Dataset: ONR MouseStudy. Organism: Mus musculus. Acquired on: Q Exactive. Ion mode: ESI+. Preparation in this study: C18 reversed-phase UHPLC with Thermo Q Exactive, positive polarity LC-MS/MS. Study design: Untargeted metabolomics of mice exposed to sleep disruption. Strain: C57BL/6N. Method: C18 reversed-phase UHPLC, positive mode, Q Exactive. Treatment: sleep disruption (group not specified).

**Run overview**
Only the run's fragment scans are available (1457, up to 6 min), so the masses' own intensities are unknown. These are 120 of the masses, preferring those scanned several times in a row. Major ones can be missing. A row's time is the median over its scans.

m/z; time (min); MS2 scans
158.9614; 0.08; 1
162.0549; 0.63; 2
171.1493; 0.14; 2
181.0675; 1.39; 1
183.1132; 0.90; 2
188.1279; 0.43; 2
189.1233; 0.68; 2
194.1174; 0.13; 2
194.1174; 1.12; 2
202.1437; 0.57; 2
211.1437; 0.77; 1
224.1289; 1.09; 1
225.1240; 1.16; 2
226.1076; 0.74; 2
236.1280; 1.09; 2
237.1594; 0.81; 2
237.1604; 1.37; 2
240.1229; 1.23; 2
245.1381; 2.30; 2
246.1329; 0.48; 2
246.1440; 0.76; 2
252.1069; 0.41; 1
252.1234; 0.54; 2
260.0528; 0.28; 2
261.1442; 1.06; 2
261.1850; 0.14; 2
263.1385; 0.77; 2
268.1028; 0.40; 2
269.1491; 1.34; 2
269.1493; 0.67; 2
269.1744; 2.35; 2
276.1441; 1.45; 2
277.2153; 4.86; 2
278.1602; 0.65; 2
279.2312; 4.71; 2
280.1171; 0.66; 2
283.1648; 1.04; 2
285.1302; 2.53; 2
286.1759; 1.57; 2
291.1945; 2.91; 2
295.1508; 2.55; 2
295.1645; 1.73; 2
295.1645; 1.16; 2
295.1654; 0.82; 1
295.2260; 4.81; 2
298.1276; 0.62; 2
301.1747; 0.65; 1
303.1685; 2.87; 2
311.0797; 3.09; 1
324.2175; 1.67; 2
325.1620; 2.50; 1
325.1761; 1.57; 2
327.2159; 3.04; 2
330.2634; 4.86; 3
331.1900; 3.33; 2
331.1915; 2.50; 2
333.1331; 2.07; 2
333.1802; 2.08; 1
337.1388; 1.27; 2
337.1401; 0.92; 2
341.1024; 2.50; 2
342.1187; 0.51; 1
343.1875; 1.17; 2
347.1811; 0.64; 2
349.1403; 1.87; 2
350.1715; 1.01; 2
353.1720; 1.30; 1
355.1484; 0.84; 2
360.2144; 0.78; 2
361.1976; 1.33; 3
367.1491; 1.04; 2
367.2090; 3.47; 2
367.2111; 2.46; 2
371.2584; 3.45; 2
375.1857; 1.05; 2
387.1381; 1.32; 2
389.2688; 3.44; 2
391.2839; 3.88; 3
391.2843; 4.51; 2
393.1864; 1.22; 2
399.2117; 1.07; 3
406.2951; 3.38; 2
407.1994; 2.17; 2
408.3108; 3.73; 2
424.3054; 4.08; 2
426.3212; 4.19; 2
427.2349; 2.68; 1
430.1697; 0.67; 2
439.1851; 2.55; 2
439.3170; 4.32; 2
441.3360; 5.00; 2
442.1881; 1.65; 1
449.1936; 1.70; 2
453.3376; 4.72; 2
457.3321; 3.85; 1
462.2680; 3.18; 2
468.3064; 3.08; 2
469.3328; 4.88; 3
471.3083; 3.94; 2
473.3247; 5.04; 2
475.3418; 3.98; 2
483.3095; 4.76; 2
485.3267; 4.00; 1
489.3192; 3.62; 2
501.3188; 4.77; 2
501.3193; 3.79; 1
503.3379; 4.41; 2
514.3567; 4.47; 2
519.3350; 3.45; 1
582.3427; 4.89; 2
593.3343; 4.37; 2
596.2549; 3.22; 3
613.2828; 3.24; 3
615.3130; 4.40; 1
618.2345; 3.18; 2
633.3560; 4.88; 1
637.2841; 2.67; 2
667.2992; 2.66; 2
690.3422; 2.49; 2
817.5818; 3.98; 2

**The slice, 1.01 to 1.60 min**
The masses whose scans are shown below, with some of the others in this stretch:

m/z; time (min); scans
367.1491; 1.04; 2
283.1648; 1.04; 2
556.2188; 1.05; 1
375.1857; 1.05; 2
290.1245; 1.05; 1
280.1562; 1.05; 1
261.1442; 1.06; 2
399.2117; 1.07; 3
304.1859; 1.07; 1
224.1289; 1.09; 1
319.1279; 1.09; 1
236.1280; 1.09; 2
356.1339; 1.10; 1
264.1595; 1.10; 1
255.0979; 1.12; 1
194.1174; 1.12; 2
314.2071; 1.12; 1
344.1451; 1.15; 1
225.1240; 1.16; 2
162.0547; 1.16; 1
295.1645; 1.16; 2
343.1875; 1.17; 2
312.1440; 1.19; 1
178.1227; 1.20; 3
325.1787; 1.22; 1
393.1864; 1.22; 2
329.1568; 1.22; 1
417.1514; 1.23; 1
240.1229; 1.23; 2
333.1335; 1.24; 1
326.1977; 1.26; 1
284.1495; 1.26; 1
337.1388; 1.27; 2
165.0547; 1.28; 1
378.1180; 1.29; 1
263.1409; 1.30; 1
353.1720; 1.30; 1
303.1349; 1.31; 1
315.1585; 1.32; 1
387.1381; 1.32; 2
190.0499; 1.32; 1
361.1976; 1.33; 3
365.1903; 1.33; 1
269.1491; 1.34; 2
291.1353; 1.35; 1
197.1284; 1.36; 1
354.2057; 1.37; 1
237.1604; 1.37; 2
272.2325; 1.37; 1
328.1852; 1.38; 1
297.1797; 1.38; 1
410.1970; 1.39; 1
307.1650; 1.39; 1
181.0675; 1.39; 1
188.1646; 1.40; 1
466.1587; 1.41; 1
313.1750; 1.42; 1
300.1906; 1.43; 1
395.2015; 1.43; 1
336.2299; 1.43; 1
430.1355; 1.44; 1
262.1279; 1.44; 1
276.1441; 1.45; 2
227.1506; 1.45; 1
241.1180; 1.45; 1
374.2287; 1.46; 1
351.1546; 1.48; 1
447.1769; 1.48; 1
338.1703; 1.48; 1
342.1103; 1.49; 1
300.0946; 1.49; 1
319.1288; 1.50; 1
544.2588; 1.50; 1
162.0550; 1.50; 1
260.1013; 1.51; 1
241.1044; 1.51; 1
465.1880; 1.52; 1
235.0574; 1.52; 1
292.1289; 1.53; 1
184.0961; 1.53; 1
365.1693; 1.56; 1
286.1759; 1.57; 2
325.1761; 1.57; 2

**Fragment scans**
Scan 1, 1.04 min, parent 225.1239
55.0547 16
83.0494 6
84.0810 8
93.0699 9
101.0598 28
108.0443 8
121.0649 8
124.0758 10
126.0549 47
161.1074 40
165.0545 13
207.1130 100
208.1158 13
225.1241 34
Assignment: C11H17N2O3+; most likely C11H16N2O3 as [M+H]+. No structure assigned.
Assigned peaks: 55.0547 = C4H7+ | 83.0494 = C5H7O+ | 84.0810 = C5H10N+ | 93.0699 = C7H9+ | 101.0598 = C5H9O2+ | 108.0443 = C6H6NO+ | 121.0649 = C8H9O+ | 124.0758 = C7H10NO+ | 126.0549 = C6H8NO2+ (C5H9NO lost) | 161.1074 = C10H13N2+ (CH2O2 + H2O lost) | 165.0545 = C9H9O3+ (C2H8N2 lost) | 207.1130 = C11H15N2O2+ (H2O lost) | 225.1241 = C11H17N2O3+ precursor

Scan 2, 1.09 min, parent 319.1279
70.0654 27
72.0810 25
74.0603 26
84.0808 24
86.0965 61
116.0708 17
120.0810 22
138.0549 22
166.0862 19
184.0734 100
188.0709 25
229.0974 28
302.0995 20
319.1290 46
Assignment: Best formula C16H18N2O5 as [M+H]+; not identified further.
Assigned peaks: 70.0654 = C4H8N+ | 72.0810 = C4H10N+ | 74.0603 = C3H8NO+ | 84.0808 = C5H10N+ | 86.0965 = C5H12N+ | 116.0708 = C5H10NO2+ | 120.0810 = C8H10N+ | 138.0549 = C7H8NO2+ | 166.0862 = C9H12NO2+ | 188.0709 = C11H10NO2+ | 229.0974 = C13H13N2O2+ (C3H6O3 lost) | 319.1290 = C16H19N2O5+ precursor

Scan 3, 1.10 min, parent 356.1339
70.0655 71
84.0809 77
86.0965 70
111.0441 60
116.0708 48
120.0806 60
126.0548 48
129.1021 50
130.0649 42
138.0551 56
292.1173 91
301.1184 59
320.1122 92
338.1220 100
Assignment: C16H22NO8+; most likely C16H21NO8 as [M+H]+. No structure assigned.
Assigned peaks: 70.0655 = C4H8N+ | 84.0809 = C5H10N+ | 86.0965 = C5H12N+ | 111.0441 = C6H7O2+ | 116.0708 = C5H10NO2+ | 120.0806 = C8H10N+ | 126.0548 = C6H8NO2+ | 130.0649 = C9H8N+ | 138.0551 = C7H8NO2+ | 292.1173 = C15H18NO5+ (CH2O2 + H2O lost) | 320.1122 = C16H18NO6+ (2 H2O lost) | 338.1220 = C16H20NO7+ (H2O lost)

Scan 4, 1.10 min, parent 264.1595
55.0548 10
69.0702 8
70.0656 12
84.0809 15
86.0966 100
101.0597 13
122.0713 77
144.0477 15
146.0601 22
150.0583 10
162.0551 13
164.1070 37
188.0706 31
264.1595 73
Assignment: Composition C15H22NO3+; not identified further.
Assigned peaks: 55.0548 = C4H7+ | 69.0702 = C5H9+ | 70.0656 = C4H8N+ | 84.0809 = C5H10N+ | 86.0966 = C5H12N+ | 101.0597 = C5H9O2+ | 146.0601 = C9H8NO+ | 162.0551 = C9H8NO2+ | 164.1070 = C10H14NO+ | 264.1595 = C15H22NO3+ precursor

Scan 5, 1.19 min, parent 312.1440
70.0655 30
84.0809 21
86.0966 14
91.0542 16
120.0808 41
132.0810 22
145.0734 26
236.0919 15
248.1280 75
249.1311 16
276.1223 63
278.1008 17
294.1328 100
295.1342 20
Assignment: C15H22NO6+; most likely C15H21NO6 as [M+H]+. No structure assigned.
Assigned peaks: 70.0655 = C4H8N+ | 84.0809 = C5H10N+ | 86.0966 = C5H12N+ | 91.0542 = C7H7+ | 120.0808 = C8H10N+ | 132.0810 = C9H10N+ | 236.0919 = C12H14NO4+ (C3H8O2 lost) | 248.1280 = C14H18NO3+ (CH2O2 + H2O lost) | 276.1223 = C15H18NO4+ (2 H2O lost) | 278.1008 = C14H16NO5+ | 294.1328 = C15H20NO5+ (H2O lost)

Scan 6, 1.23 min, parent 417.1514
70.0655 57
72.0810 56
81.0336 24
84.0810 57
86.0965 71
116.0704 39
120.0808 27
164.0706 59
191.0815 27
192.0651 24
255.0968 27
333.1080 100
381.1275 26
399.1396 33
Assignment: Mass differences fit H2O to 399.1396. Low-mass fragments fit 120.0808 C8H10N+, 116.0704 C5H10NO2+, 86.0965 C5H12N+, 84.0810 C5H10N+, 72.0810 C4H10N+, 70.0655 C4H8N+. Commonly read as 120.0808 (phenylalanine immonium), 86.0965 (leucine or isoleucine immonium), 84.0810 (lysine or pipecolate immonium), though other structures fit. Candidate ion formulas, none certain: C17H25N2O10+ 0.45.

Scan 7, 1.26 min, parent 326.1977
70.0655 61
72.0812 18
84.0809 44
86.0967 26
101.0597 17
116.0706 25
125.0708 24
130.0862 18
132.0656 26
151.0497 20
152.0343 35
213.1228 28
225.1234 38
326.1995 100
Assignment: Low-mass fragments fit 132.0656 C5H10NO3+, 116.0706 C5H10NO2+, 86.0967 C5H12N+, 84.0809 C5H10N+, 72.0812 C4H10N+, 70.0655 C4H8N+. Commonly read as 86.0967 (leucine or isoleucine immonium), 84.0809 (lysine or pipecolate immonium), 70.0655 (proline immonium), though other structures fit.

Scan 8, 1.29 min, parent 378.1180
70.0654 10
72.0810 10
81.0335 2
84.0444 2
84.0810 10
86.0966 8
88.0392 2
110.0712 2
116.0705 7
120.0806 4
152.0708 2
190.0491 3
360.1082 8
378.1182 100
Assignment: Formula only (level 4): ion C18H20NO8+; adduct uncertain.
Assigned peaks: 70.0654 = C4H8N+ | 72.0810 = C4H10N+ | 81.0335 = C5H5O+ | 84.0444 = C4H6NO+ | 84.0810 = C5H10N+ | 86.0966 = C5H12N+ | 88.0392 = C3H6NO2+ | 116.0705 = C5H10NO2+ | 120.0806 = C8H10N+ | 152.0708 = C8H10NO2+ | 190.0491 = C10H8NO3+ | 360.1082 = C18H18NO7+ (H2O lost) | 378.1182 = C18H20NO8+ precursor

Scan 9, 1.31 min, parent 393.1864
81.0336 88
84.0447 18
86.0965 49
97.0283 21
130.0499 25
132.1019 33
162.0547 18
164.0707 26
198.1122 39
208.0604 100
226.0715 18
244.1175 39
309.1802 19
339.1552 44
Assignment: C16H29N2O9+; most likely C16H28N2O9 as [M+H]+. No structure assigned. Class: Carboxylic acids and derivatives.
Assigned peaks: 81.0336 = C5H5O+ | 84.0447 = C4H6NO+ | 86.0965 = C5H12N+ | 97.0283 = C5H5O2+ | 130.0499 = C5H8NO3+ | 132.1019 = C6H14NO2+ | 162.0547 = C9H8NO2+ | 164.0707 = C9H10NO2+ | 198.1122 = C10H16NO3+ | 208.0604 = C10H10NO4+ | 244.1175 = C11H18NO5+ | 339.1552 = C16H23N2O6+ (3 H2O lost)

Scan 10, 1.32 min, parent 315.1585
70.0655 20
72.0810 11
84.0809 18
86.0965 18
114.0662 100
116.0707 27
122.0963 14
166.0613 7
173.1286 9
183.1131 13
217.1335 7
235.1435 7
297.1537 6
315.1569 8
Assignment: Low-mass fragments fit 122.0963 C8H12N+, 116.0707 C5H10NO2+, 86.0965 C5H12N+, 84.0809 C5H10N+, 72.0810 C4H10N+, 70.0655 C4H8N+. Commonly read as 86.0965 (leucine or isoleucine immonium), 84.0809 (lysine or pipecolate immonium), 70.0655 (proline immonium), though other structures fit.

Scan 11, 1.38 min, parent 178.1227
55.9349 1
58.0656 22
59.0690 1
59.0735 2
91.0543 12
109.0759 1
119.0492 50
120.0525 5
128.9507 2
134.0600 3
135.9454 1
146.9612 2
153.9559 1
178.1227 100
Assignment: Composition C11H16NO+; not identified further.
Assigned peaks: 58.0656 = C3H8N+ | 91.0543 = C7H7+ (C4H9NO lost) | 119.0492 = C8H7O+ (C3H9N lost) | 134.0600 = C8H8NO+ (C3H8 lost) | 178.1227 = C11H16NO+ precursor
Chance of each structure for C11H16NO [M]+: (3-formylphenyl)methyl-trimethylazanium, C[N+](C)(C)Cc1cccc(C=O)c1: 34% | (2-formylphenyl)methyl-trimethylazanium, C[N+](C)(C)Cc1ccccc1C=O: 27% | trimethyl(phenacyl)azanium, C[N+](C)(C)CC(=O)c1ccccc1: 16% | (4-formylphenyl)methyl-trimethylazanium, C[N+](C)(C)Cc1ccc(C=O)cc1: 4% | other: 19%

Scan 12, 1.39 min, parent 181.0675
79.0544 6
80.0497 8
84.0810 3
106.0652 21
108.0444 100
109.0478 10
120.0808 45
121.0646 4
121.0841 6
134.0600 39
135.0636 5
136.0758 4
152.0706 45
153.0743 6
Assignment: Tentative composition C9H10NO3+. What was isolated is the M+1 isotope of that ion.

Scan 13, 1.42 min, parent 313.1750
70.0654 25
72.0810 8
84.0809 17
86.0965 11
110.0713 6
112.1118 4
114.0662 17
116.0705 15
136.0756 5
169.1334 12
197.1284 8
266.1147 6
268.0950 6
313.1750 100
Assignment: Tentative composition C15H25N2O5+. Another ion of the same compound would help confirm this.
Assigned peaks: 70.0654 = C4H8N+ | 72.0810 = C4H10N+ | 84.0809 = C5H10N+ | 86.0965 = C5H12N+ | 112.1118 = C7H14N+ | 116.0705 = C5H10NO2+ | 136.0756 = C8H10NO+ | 169.1334 = C9H17N2O+ | 197.1284 = C10H17N2O2+ | 266.1147 = C14H18O5+• | 313.1750 = C15H25N2O5+ precursor

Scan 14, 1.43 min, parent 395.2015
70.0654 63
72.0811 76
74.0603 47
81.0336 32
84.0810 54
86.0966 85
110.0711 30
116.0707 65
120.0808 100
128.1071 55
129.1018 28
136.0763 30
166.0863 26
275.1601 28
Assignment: Tentative composition C19H28N3O6+. What was isolated is the M+1 isotope of that ion.

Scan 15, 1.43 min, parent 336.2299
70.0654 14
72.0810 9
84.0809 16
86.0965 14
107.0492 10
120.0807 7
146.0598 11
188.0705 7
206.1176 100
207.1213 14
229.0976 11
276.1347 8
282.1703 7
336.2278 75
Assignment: C18H30N3O3+; most likely C18H29N3O3 as [M+H]+. No structure assigned.
Assigned peaks: 70.0654 = C4H8N+ | 72.0810 = C4H10N+ | 84.0809 = C5H10N+ | 86.0965 = C5H12N+ | 107.0492 = C7H7O+ | 120.0807 = C8H10N+ | 146.0598 = C9H8NO+ | 206.1176 = C12H16NO2+ | 336.2278 = C18H30N3O3+ precursor
Chance of each structure for C18H29N3O3 [M+H]+: CC(=O)NCCCCNCCCNC(=O)CCc1ccc(O)cc1 (in silico): 15% | CC(=O)NCCCNCCCCNC(=O)CCc1ccc(O)cc1 (in silico): 3% | other: 82%

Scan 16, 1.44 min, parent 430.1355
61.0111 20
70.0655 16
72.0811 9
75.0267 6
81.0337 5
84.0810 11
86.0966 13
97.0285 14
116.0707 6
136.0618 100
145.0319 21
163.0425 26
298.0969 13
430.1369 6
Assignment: C16H24N5O7S+; most likely C16H23N5O7S as [M+H]+. No structure assigned.
Assigned peaks: 61.0111 = C2H5S+ | 70.0655 = C4H8N+ | 72.0811 = C4H10N+ | 75.0267 = C3H7S+ | 81.0337 = C5H5O+ | 84.0810 = C5H10N+ | 86.0966 = C5H12N+ | 97.0285 = C5H5O2+ | 116.0707 = C5H10NO2+ | 136.0618 = C5H6N5+ | 145.0319 = C6H9O2S+ | 163.0425 = C6H11O3S+ | 298.0969 = C11H16N5O3S+ | 430.1369 = C16H24N5O7S+ precursor
Chance of each structure for C16H23N5O7S [M+H]+: CSCC1OC(n2cnc3c(NC4OC(CO)C(O)C4O)ncnc32)C(O)C1O (in silico): 20% | other: 80%

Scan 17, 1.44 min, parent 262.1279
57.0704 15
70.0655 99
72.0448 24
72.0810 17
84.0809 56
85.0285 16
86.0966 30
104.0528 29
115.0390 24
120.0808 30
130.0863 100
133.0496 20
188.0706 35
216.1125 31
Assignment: Mass differences fit C5H8O4 to 130.0863, C6H8O6 to 86.0966. Candidate ion formulas, none certain: C11H20NO6+ 0.59. If right, neutral C11H19NO6, [M+H]+. If C11H20NO6+: assigned ions: 133.0496 C5H9O4+, 130.0863 C6H12NO2+, 120.0808 C8H10N+, 115.0390 C5H7O3+, 86.0966 C5H12N+, 85.0285 C4H5O2+, 84.0809 C5H10N+, 72.0810 C4H10N+, 72.0448 C3H6NO+, 70.0655 C4H8N+, 57.0704 C4H9+.

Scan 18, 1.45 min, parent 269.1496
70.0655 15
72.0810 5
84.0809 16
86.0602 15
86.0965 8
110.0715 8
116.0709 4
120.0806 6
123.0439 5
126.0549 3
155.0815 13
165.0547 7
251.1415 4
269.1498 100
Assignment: Composition C13H21N2O4+; not identified further. Another ion of the same compound would help confirm this.
Assigned peaks: 70.0655 = C4H8N+ | 72.0810 = C4H10N+ | 84.0809 = C5H10N+ | 86.0602 = C4H8NO+ | 86.0965 = C5H12N+ | 116.0709 = C5H10NO2+ | 120.0806 = C8H10N+ | 123.0439 = C7H7O2+ | 126.0549 = C6H8NO2+ | 155.0815 = C7H11N2O2+ | 165.0547 = C9H9O3+ | 269.1498 = C13H21N2O4+ precursor

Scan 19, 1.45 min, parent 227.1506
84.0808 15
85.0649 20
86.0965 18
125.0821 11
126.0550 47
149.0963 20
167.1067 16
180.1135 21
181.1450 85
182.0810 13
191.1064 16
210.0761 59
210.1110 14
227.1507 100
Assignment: Tentative composition C10H19N4O2+.
Assigned peaks: 84.0808 = C5H10N+ | 85.0649 = C5H9O+ | 86.0965 = C5H12N+ | 125.0821 = C5H9N4+ | 126.0550 = C6H8NO2+ | 180.1135 = C9H14N3O+ (CH5NO lost) | 181.1450 = C9H17N4+ (CH2O2 lost) | 191.1064 = C10H13N3O+• | 227.1507 = C10H19N4O2+ precursor

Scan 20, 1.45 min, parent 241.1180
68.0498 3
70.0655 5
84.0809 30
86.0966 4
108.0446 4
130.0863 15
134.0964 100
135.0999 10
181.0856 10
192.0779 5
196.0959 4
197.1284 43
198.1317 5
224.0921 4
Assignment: C11H17N2O4+; most likely C11H16N2O4 as [M+H]+. No structure assigned.
Assigned peaks: 70.0655 = C4H8N+ | 84.0809 = C5H10N+ | 130.0863 = C6H12NO2+ | 134.0964 = C9H12N+ | 181.0856 = C10H13O3+ (CH4N2O lost) | 196.0959 = C10H14NO3+ (CH3NO lost) | 197.1284 = C10H17N2O2+ (CO2 lost)
Chance of each structure for C11H16N2O4 [M+H]+: NC(CCCCn1cccc1C(=O)O)C(=O)O (in silico): 12% | other: 88%

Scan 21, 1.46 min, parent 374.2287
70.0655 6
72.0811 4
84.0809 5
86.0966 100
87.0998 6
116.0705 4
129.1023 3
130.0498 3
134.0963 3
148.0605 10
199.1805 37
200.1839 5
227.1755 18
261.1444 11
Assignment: Tentatively Ile-Ile-Glu, CCC(C)C(N)C(=O)NC(C(=O)NC(CCC(=O)O)C(=O)O)C(C)CC or a related isomer (C17H31N3O6, [M+H]+).
Assigned peaks: 70.0655 = C4H8N+ | 84.0809 = C5H10N+ | 86.0966 = C5H12N+ | 148.0605 = C5H10NO4+ | 199.1805 = C11H23N2O+ | 227.1755 = C12H23N2O2+ | 261.1444 = C11H21N2O5+
Chance of each structure for C17H31N3O6 [M+H]+: Ile-Ile-Glu, CCC(C)C(N)C(=O)NC(C(=O)NC(CCC(=O)O)C(=O)O)C(C)CC: 17% | Leu-Leu-Glu, CC(C)CC(N)C(=O)NC(CC(C)C)C(=O)NC(CCC(=O)O)C(=O)O: 10% | Ile-Leu-Glu, CCC(C)C(N)C(=O)NC(CC(C)C)C(=O)NC(CCC(=O)O)C(=O)O: 7% | Leu-Ile-Glu, CCC(C)C(NC(=O)C(N)CC(C)C)C(=O)NC(CCC(=O)O)C(=O)O: 5% | other: 61%

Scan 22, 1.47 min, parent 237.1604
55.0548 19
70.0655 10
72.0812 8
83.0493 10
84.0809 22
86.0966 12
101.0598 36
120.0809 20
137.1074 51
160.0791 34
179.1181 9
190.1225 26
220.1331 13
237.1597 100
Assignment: Tentative composition C13H21N2O2+.
Assigned peaks: 55.0548 = C4H7+ | 70.0655 = C4H8N+ | 72.0812 = C4H10N+ | 83.0493 = C5H7O+ | 84.0809 = C5H10N+ | 86.0966 = C5H12N+ | 101.0598 = C5H9O2+ | 120.0809 = C8H10N+ | 137.1074 = C8H13N2+ | 179.1181 = C10H15N2O+ (C3H6O lost) | 190.1225 = C12H16NO+ (CH5NO lost) | 220.1331 = C13H18NO2+ (NH3 lost) | 237.1597 = C13H21N2O2+ precursor

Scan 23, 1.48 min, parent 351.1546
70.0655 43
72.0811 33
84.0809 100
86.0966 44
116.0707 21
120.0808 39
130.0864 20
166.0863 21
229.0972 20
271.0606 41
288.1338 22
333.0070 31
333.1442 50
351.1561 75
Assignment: Tentative composition C17H23N2O6+.
Assigned peaks: 70.0655 = C4H8N+ | 72.0811 = C4H10N+ | 84.0809 = C5H10N+ | 86.0966 = C5H12N+ | 116.0707 = C5H10NO2+ | 120.0808 = C8H10N+ | 130.0864 = C6H12NO2+ | 166.0863 = C9H12NO2+ | 229.0972 = C13H13N2O2+ | 333.1442 = C17H21N2O5+ (H2O lost) | 351.1561 = C17H23N2O6+ precursor

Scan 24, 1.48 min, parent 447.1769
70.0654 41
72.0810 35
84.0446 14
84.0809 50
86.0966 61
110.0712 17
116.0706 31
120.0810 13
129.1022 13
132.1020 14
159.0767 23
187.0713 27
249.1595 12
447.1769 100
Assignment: Low-mass fragments fit 120.0810 C8H10N+, 116.0706 C5H10NO2+, 86.0966 C5H12N+, 84.0809 C5H10N+, 84.0446 C4H6NO+, 72.0810 C4H10N+, 70.0654 C4H8N+. Commonly read as 120.0810 (phenylalanine immonium), 86.0966 (leucine or isoleucine immonium), 84.0809 (lysine or pipecolate immonium), though other structures fit. Candidate ion formulas, none certain: C22H27N2O8+ 0.11.

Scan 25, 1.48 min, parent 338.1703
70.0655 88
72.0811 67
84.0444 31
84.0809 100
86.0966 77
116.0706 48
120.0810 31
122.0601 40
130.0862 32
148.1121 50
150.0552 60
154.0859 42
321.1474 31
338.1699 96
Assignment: C16H24N3O5+; most likely C16H23N3O5 as [M+H]+. No structure assigned. This scan alone may not settle the call.
Assigned peaks: 70.0655 = C4H8N+ | 72.0811 = C4H10N+ | 84.0444 = C4H6NO+ | 84.0809 = C5H10N+ | 86.0966 = C5H12N+ | 116.0706 = C5H10NO2+ | 120.0810 = C8H10N+ | 122.0601 = C7H8NO+ | 130.0862 = C6H12NO2+ | 148.1121 = C10H14N+ | 150.0552 = C8H8NO2+ | 154.0859 = C8H12NO2+ | 338.1699 = C16H24N3O5+ precursor
Chance of each structure for C16H23N3O5 [M+H]+: Thr-Ala-Phe, CC(NC(=O)C(N)C(C)O)C(=O)NC(Cc1ccccc1)C(=O)O: 16% | Ala-Thr-Phe, CC(N)C(=O)NC(C(=O)NC(Cc1ccccc1)C(=O)O)C(C)O: 10% | other: 74%

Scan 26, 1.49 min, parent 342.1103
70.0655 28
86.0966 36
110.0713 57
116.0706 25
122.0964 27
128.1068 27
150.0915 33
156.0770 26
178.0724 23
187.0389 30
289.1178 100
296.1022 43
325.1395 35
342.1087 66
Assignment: Tentative composition C17H16N3O5+.

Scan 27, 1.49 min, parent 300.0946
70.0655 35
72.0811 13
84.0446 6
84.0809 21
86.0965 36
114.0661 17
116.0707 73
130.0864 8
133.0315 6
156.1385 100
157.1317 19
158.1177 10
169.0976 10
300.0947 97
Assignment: Low-mass fragments fit 116.0707 C5H10NO2+, 86.0965 C5H12N+, 84.0809 C5H10N+, 84.0446 C4H6NO+, 72.0811 C4H10N+, 70.0655 C4H8N+. Commonly read as 86.0965 (leucine or isoleucine immonium), 84.0809 (lysine or pipecolate immonium), 70.0655 (proline immonium), though other structures fit.

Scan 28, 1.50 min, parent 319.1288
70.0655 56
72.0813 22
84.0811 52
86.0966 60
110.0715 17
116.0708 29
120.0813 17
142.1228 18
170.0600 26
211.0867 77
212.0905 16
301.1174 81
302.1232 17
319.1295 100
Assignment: C16H19N2O5+; most likely C16H18N2O5 as [M+H]+. No structure assigned. This scan alone may not settle the call.
Assigned peaks: 70.0655 = C4H8N+ | 72.0813 = C4H10N+ | 84.0811 = C5H10N+ | 86.0966 = C5H12N+ | 116.0708 = C5H10NO2+ | 120.0813 = C8H10N+ | 170.0600 = C11H8NO+ | 211.0867 = C13H11N2O+ | 301.1174 = C16H17N2O4+ (H2O lost) | 319.1295 = C16H19N2O5+ precursor
Chance of each structure for C16H18N2O5 [M+H]+: 1-(9H-pyrido[3,4-b]indol-1-yl)pentane-1,2,3,4,5-pentol, OCC(O)C(O)C(O)C(O)c1nccc2c1[nH]c1ccccc12 (in silico): 8% | OCc1cc2c([nH]c3ccccc32)c(C(O)C(O)C(O)CO)n1: 4% | 1-(1H-perimidin-2-yl)pentane-1,2,3,4,5-pentol, OCC(O)C(O)C(O)C(O)C1=Nc2cccc3cccc(c23)N1: 3% | other: 85%

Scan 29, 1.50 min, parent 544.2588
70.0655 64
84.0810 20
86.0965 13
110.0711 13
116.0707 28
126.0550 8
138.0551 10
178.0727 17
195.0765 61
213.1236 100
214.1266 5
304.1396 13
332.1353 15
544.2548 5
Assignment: Low-mass fragments fit 116.0707 C5H10NO2+, 86.0965 C5H12N+, 84.0810 C5H10N+, 70.0655 C4H8N+. Commonly read as 84.0810 (lysine or pipecolate immonium), 70.0655 (proline immonium), though other structures fit.

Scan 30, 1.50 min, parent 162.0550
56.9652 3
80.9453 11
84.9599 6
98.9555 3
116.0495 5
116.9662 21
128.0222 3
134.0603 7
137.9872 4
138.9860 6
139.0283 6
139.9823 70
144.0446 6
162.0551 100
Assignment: Probably not a sample metabolite as such: magnesium adduct ion, MgC3H12N3OS+.

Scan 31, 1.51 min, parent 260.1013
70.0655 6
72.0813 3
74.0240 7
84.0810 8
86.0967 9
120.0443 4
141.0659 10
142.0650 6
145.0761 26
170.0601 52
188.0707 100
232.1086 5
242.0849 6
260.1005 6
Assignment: Tentative composition C13H14N3O3+. This scan alone may not settle the call.
Assigned peaks: 70.0655 = C4H8N+ | 74.0240 = C2H4NO2+ | 84.0810 = C5H10N+ | 120.0443 = C7H6NO+ | 141.0659 = C6H9N2O2+ | 142.0650 = C10H8N+ | 145.0761 = C9H9N2+ | 170.0601 = C11H8NO+ (C2H6N2O2 lost) | 188.0707 = C11H10NO2+ (C2H4N2O lost) | 232.1086 = C12H14N3O2+ (CO lost) | 260.1005 = C13H14N3O3+ precursor

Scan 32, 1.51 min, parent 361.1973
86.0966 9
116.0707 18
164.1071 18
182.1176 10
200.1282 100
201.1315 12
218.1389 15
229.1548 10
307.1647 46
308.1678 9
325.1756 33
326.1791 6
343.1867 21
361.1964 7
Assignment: C16H29N2O7+; most likely C16H28N2O7 as [M+H]+. No structure assigned.
Assigned peaks: 86.0966 = C5H12N+ | 116.0707 = C5H10NO2+ | 164.1071 = C10H14NO+ | 182.1176 = C10H16NO2+ | 200.1282 = C10H18NO3+ | 218.1389 = C10H20NO4+ | 229.1548 = C11H21N2O3+ | 307.1647 = C16H23N2O4+ (3 H2O lost) | 325.1756 = C16H25N2O5+ (2 H2O lost) | 343.1867 = C16H27N2O6+ (H2O lost) | 361.1964 = C16H29N2O7+ precursor

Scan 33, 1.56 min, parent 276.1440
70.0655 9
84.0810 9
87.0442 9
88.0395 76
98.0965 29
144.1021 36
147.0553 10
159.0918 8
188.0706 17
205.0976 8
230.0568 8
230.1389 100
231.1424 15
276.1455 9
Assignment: C12H22NO6+; most likely C12H21NO6 as [M+H]+. No structure assigned. Class: Carboxylic acids and derivatives.
Assigned peaks: 70.0655 = C4H8N+ | 84.0810 = C5H10N+ | 87.0442 = C4H7O2+ | 88.0395 = C3H6NO2+ | 98.0965 = C6H12N+ | 144.1021 = C7H14NO2+ | 188.0706 = C11H10NO2+ | 230.1389 = C11H20NO4+ (CH2O2 lost) | 276.1455 = C12H22NO6+ precursor

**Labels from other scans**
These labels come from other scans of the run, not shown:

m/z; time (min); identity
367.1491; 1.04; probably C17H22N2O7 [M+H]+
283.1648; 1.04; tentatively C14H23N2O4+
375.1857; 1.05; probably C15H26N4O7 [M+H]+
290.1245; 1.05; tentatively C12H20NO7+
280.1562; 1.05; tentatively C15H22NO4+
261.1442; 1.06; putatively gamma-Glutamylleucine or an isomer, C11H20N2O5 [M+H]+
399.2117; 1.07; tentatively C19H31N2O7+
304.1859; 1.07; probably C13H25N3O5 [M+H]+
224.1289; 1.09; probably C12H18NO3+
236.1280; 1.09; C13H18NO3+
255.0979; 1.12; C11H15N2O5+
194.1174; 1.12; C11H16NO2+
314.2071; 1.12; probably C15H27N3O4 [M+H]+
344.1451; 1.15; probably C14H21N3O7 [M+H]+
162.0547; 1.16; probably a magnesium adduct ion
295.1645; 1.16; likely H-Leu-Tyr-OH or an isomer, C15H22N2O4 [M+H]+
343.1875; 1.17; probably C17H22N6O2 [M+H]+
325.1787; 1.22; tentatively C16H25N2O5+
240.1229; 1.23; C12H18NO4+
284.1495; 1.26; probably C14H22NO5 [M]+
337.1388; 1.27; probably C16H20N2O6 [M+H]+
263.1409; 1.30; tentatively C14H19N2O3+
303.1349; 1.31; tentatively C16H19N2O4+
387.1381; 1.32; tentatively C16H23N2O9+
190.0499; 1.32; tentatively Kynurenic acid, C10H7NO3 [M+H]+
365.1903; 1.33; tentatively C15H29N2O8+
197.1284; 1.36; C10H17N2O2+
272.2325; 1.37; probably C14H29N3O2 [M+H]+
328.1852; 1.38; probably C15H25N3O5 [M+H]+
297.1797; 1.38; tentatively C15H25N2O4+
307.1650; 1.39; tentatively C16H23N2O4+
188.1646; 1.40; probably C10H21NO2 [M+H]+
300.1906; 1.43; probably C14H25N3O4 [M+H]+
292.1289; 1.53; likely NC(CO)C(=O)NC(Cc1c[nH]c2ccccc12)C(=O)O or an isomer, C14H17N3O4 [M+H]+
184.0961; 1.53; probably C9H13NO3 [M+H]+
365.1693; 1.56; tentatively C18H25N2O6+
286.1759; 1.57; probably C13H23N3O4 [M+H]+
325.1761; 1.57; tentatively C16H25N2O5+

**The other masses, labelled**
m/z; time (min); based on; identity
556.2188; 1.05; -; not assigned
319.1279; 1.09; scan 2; probably C16H18N2O5 [M+H]+
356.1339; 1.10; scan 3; probably C16H21NO8 [M+H]+
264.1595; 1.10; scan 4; C15H22NO3+
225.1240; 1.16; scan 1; probably C11H16N2O3 [M+H]+
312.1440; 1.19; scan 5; probably C15H21NO6 [M+H]+
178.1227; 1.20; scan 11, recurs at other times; C11H16NO+ (perhaps background, or a peak's tail)
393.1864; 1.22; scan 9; probably C16H28N2O9 [M+H]+
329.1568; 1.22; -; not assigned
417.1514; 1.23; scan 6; not assigned
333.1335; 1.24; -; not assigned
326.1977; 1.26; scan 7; not assigned
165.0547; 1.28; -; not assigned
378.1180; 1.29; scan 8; C18H20NO8+
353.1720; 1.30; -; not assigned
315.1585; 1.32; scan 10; not assigned
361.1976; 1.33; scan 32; probably C16H28N2O7 [M+H]+
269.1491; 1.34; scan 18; probably C13H21N2O4+
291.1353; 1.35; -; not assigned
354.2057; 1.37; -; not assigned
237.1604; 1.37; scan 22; tentatively C13H21N2O2+
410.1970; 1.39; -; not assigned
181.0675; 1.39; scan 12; perhaps an isotope peak of C9H10NO3+
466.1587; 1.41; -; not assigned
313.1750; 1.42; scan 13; tentatively C15H25N2O5+
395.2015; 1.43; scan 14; perhaps an isotope peak of C19H28N3O6+
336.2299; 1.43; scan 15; probably C18H29N3O3 [M+H]+
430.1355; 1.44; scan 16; probably C16H23N5O7S [M+H]+
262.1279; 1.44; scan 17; not assigned
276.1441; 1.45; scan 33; probably C12H21NO6 [M+H]+
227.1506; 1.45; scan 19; tentatively C10H19N4O2+
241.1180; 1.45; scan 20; probably C11H16N2O4 [M+H]+
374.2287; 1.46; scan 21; tentatively Ile-Ile-Glu or an isomer, C17H31N3O6 [M+H]+
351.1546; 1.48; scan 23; tentatively C17H23N2O6+
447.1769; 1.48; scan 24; not assigned
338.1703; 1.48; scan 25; probably C16H23N3O5 [M+H]+
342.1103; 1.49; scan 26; tentatively C17H16N3O5+
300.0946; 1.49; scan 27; not assigned
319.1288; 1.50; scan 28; probably C16H18N2O5 [M+H]+
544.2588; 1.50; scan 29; not assigned
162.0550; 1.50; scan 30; probably a magnesium adduct ion
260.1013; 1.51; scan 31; tentatively C13H14N3O3+
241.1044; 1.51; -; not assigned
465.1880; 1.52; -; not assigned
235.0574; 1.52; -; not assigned